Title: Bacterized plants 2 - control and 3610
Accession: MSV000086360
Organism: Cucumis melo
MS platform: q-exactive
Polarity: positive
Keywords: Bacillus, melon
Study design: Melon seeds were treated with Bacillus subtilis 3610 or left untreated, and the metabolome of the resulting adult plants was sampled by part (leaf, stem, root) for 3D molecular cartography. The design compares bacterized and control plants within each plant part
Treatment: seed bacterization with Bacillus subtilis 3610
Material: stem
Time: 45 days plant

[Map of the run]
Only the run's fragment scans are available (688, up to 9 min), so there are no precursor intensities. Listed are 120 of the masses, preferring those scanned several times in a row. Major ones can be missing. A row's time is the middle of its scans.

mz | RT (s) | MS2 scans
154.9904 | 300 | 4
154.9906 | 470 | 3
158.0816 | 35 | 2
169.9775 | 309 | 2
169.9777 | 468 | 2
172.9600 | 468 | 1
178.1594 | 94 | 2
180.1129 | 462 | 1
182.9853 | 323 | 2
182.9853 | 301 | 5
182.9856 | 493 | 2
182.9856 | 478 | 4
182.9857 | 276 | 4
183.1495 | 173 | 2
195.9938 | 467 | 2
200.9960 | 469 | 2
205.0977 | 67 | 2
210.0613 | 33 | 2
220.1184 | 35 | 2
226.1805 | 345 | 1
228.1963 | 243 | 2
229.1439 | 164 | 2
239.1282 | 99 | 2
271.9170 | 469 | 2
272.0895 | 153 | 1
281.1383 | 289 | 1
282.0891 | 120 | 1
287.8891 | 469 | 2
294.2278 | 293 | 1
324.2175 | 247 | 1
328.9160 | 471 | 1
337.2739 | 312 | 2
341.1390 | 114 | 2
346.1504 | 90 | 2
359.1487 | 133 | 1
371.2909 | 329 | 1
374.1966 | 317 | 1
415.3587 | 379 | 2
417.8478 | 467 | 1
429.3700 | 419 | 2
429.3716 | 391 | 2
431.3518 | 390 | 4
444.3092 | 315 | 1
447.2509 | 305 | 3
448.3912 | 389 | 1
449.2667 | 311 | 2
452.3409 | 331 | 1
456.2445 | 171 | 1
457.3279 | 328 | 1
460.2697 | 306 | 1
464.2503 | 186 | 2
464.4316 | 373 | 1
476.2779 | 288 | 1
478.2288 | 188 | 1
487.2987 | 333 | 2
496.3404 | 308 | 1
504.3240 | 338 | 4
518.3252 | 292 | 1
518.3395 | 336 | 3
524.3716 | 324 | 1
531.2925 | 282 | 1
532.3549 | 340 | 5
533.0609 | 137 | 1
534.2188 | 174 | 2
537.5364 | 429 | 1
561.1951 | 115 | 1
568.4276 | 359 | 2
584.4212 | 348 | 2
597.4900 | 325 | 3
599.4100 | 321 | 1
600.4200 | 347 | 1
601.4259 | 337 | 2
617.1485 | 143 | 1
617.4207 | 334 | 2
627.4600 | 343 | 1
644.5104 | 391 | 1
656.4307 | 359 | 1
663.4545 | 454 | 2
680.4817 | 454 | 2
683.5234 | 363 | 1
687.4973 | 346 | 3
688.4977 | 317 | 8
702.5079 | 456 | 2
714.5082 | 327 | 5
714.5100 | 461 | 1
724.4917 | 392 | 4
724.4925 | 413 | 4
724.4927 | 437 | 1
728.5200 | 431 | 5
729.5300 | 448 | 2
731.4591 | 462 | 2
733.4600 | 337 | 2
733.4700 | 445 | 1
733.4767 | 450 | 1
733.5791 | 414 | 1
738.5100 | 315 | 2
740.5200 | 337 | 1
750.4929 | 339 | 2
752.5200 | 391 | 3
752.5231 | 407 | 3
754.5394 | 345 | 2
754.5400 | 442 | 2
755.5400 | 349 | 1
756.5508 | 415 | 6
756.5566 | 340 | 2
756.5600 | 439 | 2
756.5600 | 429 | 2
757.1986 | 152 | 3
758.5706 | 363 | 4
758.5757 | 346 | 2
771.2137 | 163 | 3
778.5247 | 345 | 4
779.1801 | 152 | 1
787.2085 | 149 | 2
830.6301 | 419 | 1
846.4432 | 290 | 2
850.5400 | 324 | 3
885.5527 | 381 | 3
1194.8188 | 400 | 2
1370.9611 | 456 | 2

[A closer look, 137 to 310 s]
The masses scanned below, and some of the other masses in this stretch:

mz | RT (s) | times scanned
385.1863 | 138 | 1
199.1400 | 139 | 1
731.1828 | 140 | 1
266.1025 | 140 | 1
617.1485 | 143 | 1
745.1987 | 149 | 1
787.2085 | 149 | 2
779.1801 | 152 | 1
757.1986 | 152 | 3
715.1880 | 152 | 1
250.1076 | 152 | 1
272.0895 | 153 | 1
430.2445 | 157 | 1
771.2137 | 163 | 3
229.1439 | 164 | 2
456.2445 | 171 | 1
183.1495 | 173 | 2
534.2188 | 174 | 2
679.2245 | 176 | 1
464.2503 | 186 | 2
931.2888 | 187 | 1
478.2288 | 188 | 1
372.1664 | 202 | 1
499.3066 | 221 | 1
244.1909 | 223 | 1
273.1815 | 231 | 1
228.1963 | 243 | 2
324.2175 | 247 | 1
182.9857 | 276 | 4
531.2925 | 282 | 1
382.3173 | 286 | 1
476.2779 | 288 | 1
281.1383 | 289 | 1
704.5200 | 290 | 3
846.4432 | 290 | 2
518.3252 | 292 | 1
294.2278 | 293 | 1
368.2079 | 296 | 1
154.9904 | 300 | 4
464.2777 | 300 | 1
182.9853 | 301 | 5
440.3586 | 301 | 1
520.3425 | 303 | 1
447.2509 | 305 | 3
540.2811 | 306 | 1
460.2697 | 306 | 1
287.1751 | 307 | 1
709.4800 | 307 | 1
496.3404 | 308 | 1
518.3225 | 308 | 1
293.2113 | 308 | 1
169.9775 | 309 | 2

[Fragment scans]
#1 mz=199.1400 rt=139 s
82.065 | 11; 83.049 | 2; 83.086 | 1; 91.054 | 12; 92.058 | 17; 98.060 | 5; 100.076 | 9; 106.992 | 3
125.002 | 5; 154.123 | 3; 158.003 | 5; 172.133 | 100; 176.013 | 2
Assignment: No annotation.

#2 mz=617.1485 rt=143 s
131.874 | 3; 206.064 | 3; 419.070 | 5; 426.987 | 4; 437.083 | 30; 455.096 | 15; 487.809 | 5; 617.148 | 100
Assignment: Tentatively Saponarin, O=c1cc(-c2ccc(O)cc2)oc2cc(OC3OC(CO)C(O)C(O)C3O)c(C3OC(CO)C(O)C(O)C3O)c(O)c12 or a related isomer (C27H30O15, [M+Na]+). A better scan would help confirm this.
Peaks: 437.083: C21H18NaO9+ loss of C6H12O6; 617.148: C27H30NaO15+ (precursor)
Possible structures for C27H30O15 [M+Na]+ (probability): Saponarin, O=c1cc(-c2ccc(O)cc2)oc2cc(OC3OC(CO)C(O)C(O)C3O)c(C3OC(CO)C(O)C(O)C3O)c(O)c12 (0.21); Vitexin 2''-O-glucoside, O=c1cc(-c2ccc(O)cc2)oc2c(C3OC(CO)C(O)C(O)C3OC3OC(CO)C(O)C(O)C3O)c(O)cc(O)c12 (0.20); Meloside A, O=c1cc(-c2ccc(O)cc2)oc2cc(O)c(C3OC(CO)C(O)C(O)C3OC3OC(CO)C(O)C(O)C3O)c(O)c12 (0.15); Vitexin 7-glucoside, O=c1cc(-c2ccc(O)cc2)oc2c(C3OC(CO)C(O)C(O)C3O)c(OC3OC(CO)C(O)C(O)C3O)cc(O)c12 (0.03); 4'-O-Glucosylvitexin, O=c1cc(-c2ccc(OC3OC(CO)C(O)C(O)C3O)cc2)oc2c(C3OC(CO)C(O)C(O)C3O)c(O)cc(O)c12 (0.03); other (0.38)

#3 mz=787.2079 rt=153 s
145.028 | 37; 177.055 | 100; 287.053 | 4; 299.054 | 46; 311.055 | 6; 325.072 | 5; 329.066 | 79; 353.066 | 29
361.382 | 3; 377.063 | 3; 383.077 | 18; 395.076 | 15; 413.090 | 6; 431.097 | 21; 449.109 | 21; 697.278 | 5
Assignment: [M+H]+ of C37H38O19: COc1cc(C=CC(=O)OCC2OC(OC3C(c4c(O)cc5oc(-c6ccc(O)c(O)c6)cc(=O)c5c4O)OC(CO)C(O)C3O)C(O)C(O)C2O)ccc1O, or an isomer much like it.
Peaks: 145.028: C9H5O2+; 177.055: C10H9O3+; 299.054: C16H11O6+; 311.055: C17H11O6+; 325.072: C18H13O6+; 329.066: C17H13O7+; 353.066: C19H13O7+; 383.077: C20H15O8+; 395.076: C21H15O8+; 431.097: C21H19O10+; 449.109: C21H21O11+
Possible structures for C37H38O19 [M+H]+ (probability): COc1cc(C=CC(=O)OCC2OC(OC3C(c4c(O)cc5oc(-c6ccc(O)c(O)c6)cc(=O)c5c4O)OC(CO)C(O)C3O)C(O)C(O)C2O)ccc1O (0.19); 7-O-(6-feruoylglucosyl)isoorientin, COc1cc(C=CC(=O)OCC2OC(Oc3cc4oc(-c5ccc(O)c(O)c5)cc(=O)c4c(O)c3C3OC(CO)C(O)C(O)C3O)C(O)C(O)C2O)ccc1O (0.08); other (0.73)

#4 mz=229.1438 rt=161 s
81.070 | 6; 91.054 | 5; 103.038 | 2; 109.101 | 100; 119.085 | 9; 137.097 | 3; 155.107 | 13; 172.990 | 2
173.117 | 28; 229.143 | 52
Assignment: Likely formula C12H20O4 ([M+H]+, ion C12H21O4+).
Peaks: 81.070: C6H9+ loss of C6H12O4; 91.054: C7H7+; 109.101: C8H13+ loss of C4H8O4; 119.085: C9H11+; 155.107: C9H15O2+ loss of C3H6O2; 173.117: C9H17O3+ loss of C3H4O; 229.143: C12H21O4+ (precursor)

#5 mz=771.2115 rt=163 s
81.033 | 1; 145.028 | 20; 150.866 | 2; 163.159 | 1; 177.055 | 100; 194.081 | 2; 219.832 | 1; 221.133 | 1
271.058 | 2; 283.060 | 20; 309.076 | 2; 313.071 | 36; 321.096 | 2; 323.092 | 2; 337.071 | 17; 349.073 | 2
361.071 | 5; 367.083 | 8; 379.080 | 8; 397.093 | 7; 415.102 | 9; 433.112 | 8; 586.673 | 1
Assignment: Composition C37H39O18+; not identified further. Class: Flavonoids.
Peaks: 145.028: C9H5O2+; 177.055: C10H9O3+; 283.060: C16H11O5+; 313.071: C17H13O6+; 337.071: C19H13O6+; 361.071: C21H13O6+; 367.083: C20H15O7+; 379.080: C21H15O7+; 397.093: C21H17O8+; 415.102: C21H19O9+; 433.112: C21H21O10+

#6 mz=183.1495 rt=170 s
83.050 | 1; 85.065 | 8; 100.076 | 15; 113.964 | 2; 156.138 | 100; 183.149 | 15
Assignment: Likely formula C10H18N2O ([M+H]+, ion C10H19N2O+).
Peaks: 85.065: C5H9O+ loss of C5H10N2; 100.076: C5H10NO+ loss of C5H9N; 156.138: C9H18NO+ loss of HCN; 183.149: C10H19N2O+ (precursor)

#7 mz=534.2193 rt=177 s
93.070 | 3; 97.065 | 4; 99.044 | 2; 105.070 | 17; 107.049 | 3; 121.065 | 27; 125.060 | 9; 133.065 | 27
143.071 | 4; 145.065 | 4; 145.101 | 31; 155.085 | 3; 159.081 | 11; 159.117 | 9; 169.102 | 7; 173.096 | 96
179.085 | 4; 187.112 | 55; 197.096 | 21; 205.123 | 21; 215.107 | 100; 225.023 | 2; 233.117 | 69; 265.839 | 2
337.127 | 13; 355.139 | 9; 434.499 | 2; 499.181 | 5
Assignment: Likely formula C23H32O13 ([M+NH4]+, ion C23H36NO13+).
Peaks: 105.070: C8H9+; 121.065: C8H9O+; 125.060: C7H9O2+; 133.065: C9H9O+; 143.071: C7H11O3+; 145.101: C11H13+; 159.081: C11H11O+; 159.117: C12H15+; 173.096: C12H13O+; 187.112: C13H15O+; 197.096: C14H13O+; 205.123: C13H17O2+; 215.107: C14H15O2+; 233.117: C14H17O3+; 337.127: C17H21O7+ loss of C6H15NO6; 355.139: C17H23O8+ loss of C6H13NO5; 499.181: C23H31O12+ loss of H2O + NH3

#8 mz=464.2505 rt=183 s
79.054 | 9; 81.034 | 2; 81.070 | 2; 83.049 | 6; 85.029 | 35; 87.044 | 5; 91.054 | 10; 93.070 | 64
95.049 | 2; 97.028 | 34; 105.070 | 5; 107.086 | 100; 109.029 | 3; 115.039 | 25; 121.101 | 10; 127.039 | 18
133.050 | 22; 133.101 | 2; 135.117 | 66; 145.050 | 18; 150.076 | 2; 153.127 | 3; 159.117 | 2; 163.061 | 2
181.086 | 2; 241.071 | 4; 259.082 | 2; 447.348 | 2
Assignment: Level 3: C21H34O10 | [M+NH4]+ | CC1(C)C2CC=C(COC3OC(COC4OCC(O)(CO)C4O)C(O)C(O)C3O)C1C2 or isomer Could also be [(1S,5R)-6,6-Dimethylbicyclo[3.1.1]hept-2-en-2-yl]methyl 6-O-alpha-L-arabinopyranosyl-beta-D-glucopyranoside (CC1(C)C2CC=C(COC3OC(COC4OCC(O)C(O)C4O)C(O)C(O)C3O)C1C2).
Peaks: 79.054: C6H7+; 85.029: C4H5O2+; 87.044: C4H7O2+; 91.054: C7H7+; 93.070: C7H9+; 97.028: C5H5O2+; 105.070: C8H9+; 107.086: C8H11+; 109.029: C6H5O2+; 115.039: C5H7O3+; 127.039: C6H7O3+; 133.050: C5H9O4+; 135.117: C10H15+; 145.050: C6H9O4+; 150.076: C5H12NO4+; 153.127: C10H17O+; 241.071: C11H13O6+; 259.082: C11H15O7+

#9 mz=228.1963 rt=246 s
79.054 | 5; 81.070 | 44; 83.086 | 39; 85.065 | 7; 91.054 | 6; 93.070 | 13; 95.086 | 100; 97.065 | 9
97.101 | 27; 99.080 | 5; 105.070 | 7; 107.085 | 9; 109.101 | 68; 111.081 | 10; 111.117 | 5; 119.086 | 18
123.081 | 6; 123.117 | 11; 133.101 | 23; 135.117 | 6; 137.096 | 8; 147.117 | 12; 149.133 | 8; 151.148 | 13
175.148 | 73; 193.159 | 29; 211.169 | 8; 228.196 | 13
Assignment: Composition C13H26NO2+; not identified further.
Peaks: 79.054: C6H7+; 81.070: C6H9+ loss of C7H17NO2; 83.086: C6H11+ loss of C7H15NO2; 85.065: C5H9O+ loss of C8H17NO; 91.054: C7H7+; 93.070: C7H9+; 95.086: C7H11+ loss of C6H15NO2; 97.065: C6H9O+ loss of C7H17NO; 97.101: C7H13+ loss of C6H13NO2; 99.080: C6H11O+ loss of C7H15NO; 105.070: C8H9+; 107.085: C8H11+; 109.101: C8H13+ loss of C5H13NO2; 111.081: C7H11O+ loss of C6H15NO; 111.117: C8H15+ loss of C5H11NO2; 119.086: C9H11+; 123.081: C8H11O+; 123.117: C9H15+ loss of C4H11NO2; 133.101: C10H13+; 135.117: C10H15+; 147.117: C11H15+; 149.133: C11H17+; 151.148: C11H19+ loss of C2H7NO2; 175.148: C13H19+ loss of 2 H2O + NH3; 193.159: C13H21O+ loss of H2O + NH3; 211.169: C13H23O2+ loss of NH3; 228.196: C13H26NO2+ (precursor)

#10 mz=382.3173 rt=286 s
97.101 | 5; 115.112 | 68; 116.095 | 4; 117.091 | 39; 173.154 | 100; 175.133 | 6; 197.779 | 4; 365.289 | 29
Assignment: Likely formula C19H40O6 ([M+NH4]+, ion C19H44NO6+).
Peaks: 97.101: C7H13+; 115.112: C7H15O+; 117.091: C6H13O2+; 173.154: C10H21O2+; 175.133: C9H19O3+; 365.289: C19H41O6+ loss of NH3
Possible structures for C19H40O6 [M+NH4]+ (probability): 5,8,11,14-tetramethyl-4,7,10,13,16-pentaoxaicosan-2-ol, CCCCOCC(C)OCC(C)OCC(C)OCC(C)OCC(C)O (0.47); CCCCOC(C)COC(C)COC(C)COC(C)COC(C)CO (0.11); CC(C)COC(C)COC(C)COC(C)COC(C)COC(C)CO (0.09); other (0.33)

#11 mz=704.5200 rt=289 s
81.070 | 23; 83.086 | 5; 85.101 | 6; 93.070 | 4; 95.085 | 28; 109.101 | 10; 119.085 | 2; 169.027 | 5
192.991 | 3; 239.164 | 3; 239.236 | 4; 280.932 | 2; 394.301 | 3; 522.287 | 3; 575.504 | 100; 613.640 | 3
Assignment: Composition C38H75NO8P+; not identified further.
Peaks: 81.070: C6H9+; 83.086: C6H11+; 85.101: C6H13+; 95.085: C7H11+; 109.101: C8H13+; 169.027: C4H10O5P+; 239.236: C16H31O+; 575.504: C37H67O4+

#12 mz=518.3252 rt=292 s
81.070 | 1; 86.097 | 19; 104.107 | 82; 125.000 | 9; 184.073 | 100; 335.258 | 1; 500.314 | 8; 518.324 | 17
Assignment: Lipid: LPC 18:3 (C26H48NO7P, [M+H]+).
Peaks: 86.097: C5H12N+; 104.107: C5H14NO+; 125.000: C2H6O4P+; 184.073: C5H15NO4P+; 500.314: C26H47NO6P+ loss of H2O; 518.324: C26H49NO7P+ (precursor)

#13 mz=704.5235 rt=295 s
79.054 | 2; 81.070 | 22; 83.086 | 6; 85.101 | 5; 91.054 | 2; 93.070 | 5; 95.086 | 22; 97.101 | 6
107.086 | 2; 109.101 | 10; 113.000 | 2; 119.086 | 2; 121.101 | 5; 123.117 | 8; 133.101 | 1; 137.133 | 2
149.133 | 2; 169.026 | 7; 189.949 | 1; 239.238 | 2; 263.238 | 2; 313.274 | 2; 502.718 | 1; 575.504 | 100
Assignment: Composition C38H75NO8P+; not identified further.
Peaks: 81.070: C6H9+; 83.086: C6H11+; 85.101: C6H13+; 93.070: C7H9+; 95.086: C7H11+; 97.101: C7H13+; 109.101: C8H13+; 121.101: C9H13+; 123.117: C9H15+; 169.026: C4H10O5P+; 575.504: C37H67O4+

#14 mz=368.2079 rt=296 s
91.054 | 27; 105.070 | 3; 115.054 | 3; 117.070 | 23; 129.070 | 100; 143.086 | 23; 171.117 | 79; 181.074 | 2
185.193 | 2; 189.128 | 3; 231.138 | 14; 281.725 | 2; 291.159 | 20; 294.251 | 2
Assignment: Likely formula C19H26O6 ([M+NH4]+, ion C19H30NO6+).
Peaks: 91.054: C7H7+; 117.070: C9H9+; 129.070: C10H9+; 143.086: C11H11+; 171.117: C13H15+ loss of C6H15NO6; 231.138: C15H19O2+ loss of C4H11NO4; 291.159: C17H23O4+ loss of C2H7NO2

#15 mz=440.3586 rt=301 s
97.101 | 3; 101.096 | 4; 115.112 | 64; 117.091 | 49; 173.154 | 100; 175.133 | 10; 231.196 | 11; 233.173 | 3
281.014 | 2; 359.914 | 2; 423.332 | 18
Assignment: Likely formula C22H46O7 ([M+NH4]+, ion C22H50NO7+).
Peaks: 115.112: C7H15O+; 117.091: C6H13O2+; 173.154: C10H21O2+; 175.133: C9H19O3+; 231.196: C13H27O3+; 423.332: C22H47O7+ loss of NH3
Possible structures for C22H46O7 [M+NH4]+ (probability): CCCCOCC(C)OCC(C)OCC(C)OCC(C)OCC(C)OCC(C)O (0.42); CCCCOC(C)COC(C)COC(C)COC(C)COC(C)COC(C)CO (0.18); CC(C)COC(C)COC(C)COC(C)COC(C)COC(C)COC(C)CO (0.09); other (0.31)

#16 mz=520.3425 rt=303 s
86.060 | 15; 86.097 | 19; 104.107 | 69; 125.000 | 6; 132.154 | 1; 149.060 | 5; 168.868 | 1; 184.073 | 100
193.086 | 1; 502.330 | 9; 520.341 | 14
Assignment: Fragments are those of a lysophosphatidylcholine. Mass fits LPC 18:2, C26H50NO7P, as [M+H]+.
Peaks: 86.060: C4H8NO+; 86.097: C5H12N+; 104.107: C5H14NO+; 125.000: C2H6O4P+; 149.060: C9H9O2+; 184.073: C5H15NO4P+; 502.330: C26H49NO6P+ loss of H2O; 520.341: C26H51NO7P+ (precursor)

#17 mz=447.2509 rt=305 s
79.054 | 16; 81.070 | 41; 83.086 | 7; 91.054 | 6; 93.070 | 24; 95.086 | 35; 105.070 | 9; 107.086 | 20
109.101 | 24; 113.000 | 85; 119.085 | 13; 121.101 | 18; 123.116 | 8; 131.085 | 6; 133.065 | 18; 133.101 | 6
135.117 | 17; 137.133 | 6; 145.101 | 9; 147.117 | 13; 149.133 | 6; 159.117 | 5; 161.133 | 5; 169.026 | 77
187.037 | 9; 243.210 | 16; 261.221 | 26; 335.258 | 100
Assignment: Likely formula C22H39O7P ([M+H]+, ion C22H40O7P+). Class: Glycerophospholipids.
Peaks: 79.054: C6H7+; 81.070: C6H9+; 83.086: C6H11+; 91.054: C7H7+; 93.070: C7H9+; 95.086: C7H11+; 105.070: C8H9+; 107.086: C8H11+; 109.101: C8H13+; 113.000: CH6O4P+; 119.085: C9H11+; 121.101: C9H13+; 123.116: C9H15+; 131.085: C10H11+; 133.065: C9H9O+; 133.101: C10H13+; 135.117: C10H15+; 137.133: C10H17+; 145.101: C11H13+; 147.117: C11H15+; 149.133: C11H17+; 159.117: C12H15+; 161.133: C12H17+; 169.026: C4H10O5P+; 187.037: C4H12O6P+; 243.210: C18H27+; 261.221: C18H29O+ loss of C4H11O6P; 335.258: C21H35O3+ loss of CH5O4P
Possible structures for C22H39O7P [M+H]+ (probability): CCC=CCC=CCC=CCCCCCCCC(=O)OCC(O)COP(=O)(O)OC (in silico) (0.11); CCC=CCC=CCC=CCCCCCCCC(=O)OC(CO)COP(=O)(O)OC (in silico) (0.04); other (0.85)

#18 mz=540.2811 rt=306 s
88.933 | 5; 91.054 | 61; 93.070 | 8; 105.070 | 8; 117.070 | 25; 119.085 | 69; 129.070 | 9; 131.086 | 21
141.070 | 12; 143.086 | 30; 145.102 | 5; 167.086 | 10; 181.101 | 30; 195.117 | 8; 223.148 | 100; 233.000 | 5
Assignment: Likely formula C27H38O10 ([M+NH4]+, ion C27H42NO10+).
Peaks: 91.054: C7H7+; 93.070: C7H9+; 105.070: C8H9+; 117.070: C9H9+; 119.085: C9H11+; 129.070: C10H9+; 131.086: C10H11+; 141.070: C11H9+; 143.086: C11H11+; 145.102: C11H13+; 167.086: C13H11+; 181.101: C14H13+; 195.117: C15H15+; 223.148: C17H19+

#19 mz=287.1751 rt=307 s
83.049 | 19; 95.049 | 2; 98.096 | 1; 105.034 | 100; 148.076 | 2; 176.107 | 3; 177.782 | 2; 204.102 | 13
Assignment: Ion formula probably C17H23N2O2+.
Peaks: 83.049: C5H7O+; 105.034: C7H5O+ loss of C10H18N2O; 204.102: C12H14NO2+ loss of C5H9N

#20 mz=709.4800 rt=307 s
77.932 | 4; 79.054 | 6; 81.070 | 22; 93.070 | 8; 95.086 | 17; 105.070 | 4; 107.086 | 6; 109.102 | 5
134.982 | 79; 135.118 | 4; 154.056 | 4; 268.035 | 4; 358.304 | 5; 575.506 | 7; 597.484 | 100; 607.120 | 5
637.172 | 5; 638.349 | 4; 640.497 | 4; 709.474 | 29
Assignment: Likely formula C38H71O8P ([M+Na]+, ion C38H71NaO8P+).
Peaks: 79.054: C6H7+; 81.070: C6H9+; 93.070: C7H9+; 95.086: C7H11+; 105.070: C8H9+; 107.086: C8H11+; 109.102: C8H13+; 134.982: CH5NaO4P+; 135.118: C10H15+; 575.506: C37H67O4+ loss of CH4NaO4P; 709.474: C38H71NaO8P+ (precursor)

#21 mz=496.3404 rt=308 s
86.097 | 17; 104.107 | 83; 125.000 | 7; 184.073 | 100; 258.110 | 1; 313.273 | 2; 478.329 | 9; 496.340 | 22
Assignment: Lipid: LPC 16:0 (C24H50NO7P, [M+H]+). Branching and the place of the chain on the backbone are not determined.
Peaks: 86.097: C5H12N+; 104.107: C5H14NO+; 125.000: C2H6O4P+; 184.073: C5H15NO4P+; 478.329: C24H49NO6P+ loss of H2O; 496.340: C24H51NO7P+ (precursor)

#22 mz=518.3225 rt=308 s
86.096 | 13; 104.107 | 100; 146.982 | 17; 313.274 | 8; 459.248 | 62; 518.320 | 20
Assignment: Comes out with scan 21, and together they fit one molecule, C24H50NO7P, as [M+H]+ there and [M+Na]+ here. LPC 16:0, C24H50NO7P, [M+Na]+ (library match).
Peaks: 86.096: C5H12N+; 104.107: C5H14NO+; 146.982: C2H5NaO4P+; 313.274: C19H37O3+; 459.248: C21H41NaO7P+ loss of C3H9N; 518.320: C24H50NNaO7P+ (precursor)

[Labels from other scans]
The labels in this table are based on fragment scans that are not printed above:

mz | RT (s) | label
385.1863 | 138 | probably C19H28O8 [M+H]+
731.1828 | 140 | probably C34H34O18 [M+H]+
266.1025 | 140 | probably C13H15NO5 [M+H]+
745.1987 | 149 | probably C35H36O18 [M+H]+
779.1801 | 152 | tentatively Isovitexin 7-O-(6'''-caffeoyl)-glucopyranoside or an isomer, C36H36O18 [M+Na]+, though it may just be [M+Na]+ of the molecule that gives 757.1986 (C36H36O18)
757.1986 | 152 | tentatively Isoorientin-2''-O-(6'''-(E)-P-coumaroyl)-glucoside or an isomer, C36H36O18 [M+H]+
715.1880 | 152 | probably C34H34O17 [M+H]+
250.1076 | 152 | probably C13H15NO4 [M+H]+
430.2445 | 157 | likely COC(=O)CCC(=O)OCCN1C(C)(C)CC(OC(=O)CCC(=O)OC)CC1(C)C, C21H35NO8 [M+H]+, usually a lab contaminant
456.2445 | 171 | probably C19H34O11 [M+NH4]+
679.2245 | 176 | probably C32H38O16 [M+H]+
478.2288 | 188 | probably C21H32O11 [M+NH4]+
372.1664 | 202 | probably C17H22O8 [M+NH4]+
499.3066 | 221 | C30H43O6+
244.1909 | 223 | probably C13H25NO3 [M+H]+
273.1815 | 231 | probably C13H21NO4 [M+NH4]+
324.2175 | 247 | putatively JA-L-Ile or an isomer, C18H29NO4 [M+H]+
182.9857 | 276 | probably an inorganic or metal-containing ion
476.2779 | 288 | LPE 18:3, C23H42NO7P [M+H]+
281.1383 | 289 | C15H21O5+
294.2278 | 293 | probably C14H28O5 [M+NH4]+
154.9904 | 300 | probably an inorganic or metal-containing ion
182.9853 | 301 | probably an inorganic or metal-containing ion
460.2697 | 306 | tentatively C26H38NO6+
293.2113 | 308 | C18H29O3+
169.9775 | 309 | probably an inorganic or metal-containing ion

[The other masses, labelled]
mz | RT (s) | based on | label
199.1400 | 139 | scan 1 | unlabelled
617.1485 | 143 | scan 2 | tentatively Saponarin or an isomer, C27H30O15 [M+Na]+
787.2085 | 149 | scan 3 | COc1cc(C=CC(=O)OCC2OC(OC3C(c4c(O)cc5oc(-c6ccc(O)c(O)c6)cc(=O)c5c4O)OC(CO)C(O)C3O)C(O)C(O)C2O)ccc1O or an isomer, C37H38O19 [M+H]+
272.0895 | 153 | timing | probably [M+Na]+ of the molecule that gives 250.1076 (C13H15NO4)
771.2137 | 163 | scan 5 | C37H39O18+
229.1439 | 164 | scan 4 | probably C12H20O4 [M+H]+
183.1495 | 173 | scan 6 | probably C10H18N2O [M+H]+
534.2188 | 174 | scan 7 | probably C23H32O13 [M+NH4]+
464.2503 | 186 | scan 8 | tentatively CC1(C)C2CC=C(COC3OC(COC4OCC(O)(CO)C4O)C(O)C(O)C3O)C1C2 or an isomer, C21H34O10 [M+NH4]+
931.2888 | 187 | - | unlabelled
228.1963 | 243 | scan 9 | C13H26NO2+
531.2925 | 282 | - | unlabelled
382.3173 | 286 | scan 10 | probably C19H40O6 [M+NH4]+
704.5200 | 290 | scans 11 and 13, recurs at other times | C38H75NO8P+ (perhaps background, or a peak's tail)
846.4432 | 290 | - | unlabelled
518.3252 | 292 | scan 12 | LPC 18:3, C26H48NO7P [M+H]+
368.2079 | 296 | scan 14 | probably C19H26O6 [M+NH4]+
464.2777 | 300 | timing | probably [M+NH4]+ of the molecule that gives 447.2509 (C22H39O7P)
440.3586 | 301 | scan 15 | probably C22H46O7 [M+NH4]+
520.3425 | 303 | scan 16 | LPC 18:2, C26H50NO7P [M+H]+
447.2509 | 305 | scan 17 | probably C22H39O7P [M+H]+
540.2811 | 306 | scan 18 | probably C27H38O10 [M+NH4]+
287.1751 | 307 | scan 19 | tentatively C17H23N2O2+
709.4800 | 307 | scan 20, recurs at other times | probably C38H71O8P [M+Na]+ (perhaps background, or a peak's tail)
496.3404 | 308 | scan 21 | LPC 16:0, C24H50NO7P [M+H]+
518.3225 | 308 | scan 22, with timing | probably [M+Na]+ of the molecule that gives 496.3404 (LPC 16:0)

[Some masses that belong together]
- At 152 s, 2 masses probably come from one molecule, C13H15NO4: 250.1076 [M+H]+ and 272.0895 [M+Na]+.
- At 305 s, 2 masses probably come from one molecule, C22H39O7P: 447.2509 [M+H]+ and 464.2777 [M+NH4]+.
- At 308 s, 2 masses probably come from one molecule, LPC 16:0 (C24H50NO7P): 496.3404 [M+H]+ and 518.3225 [M+Na]+.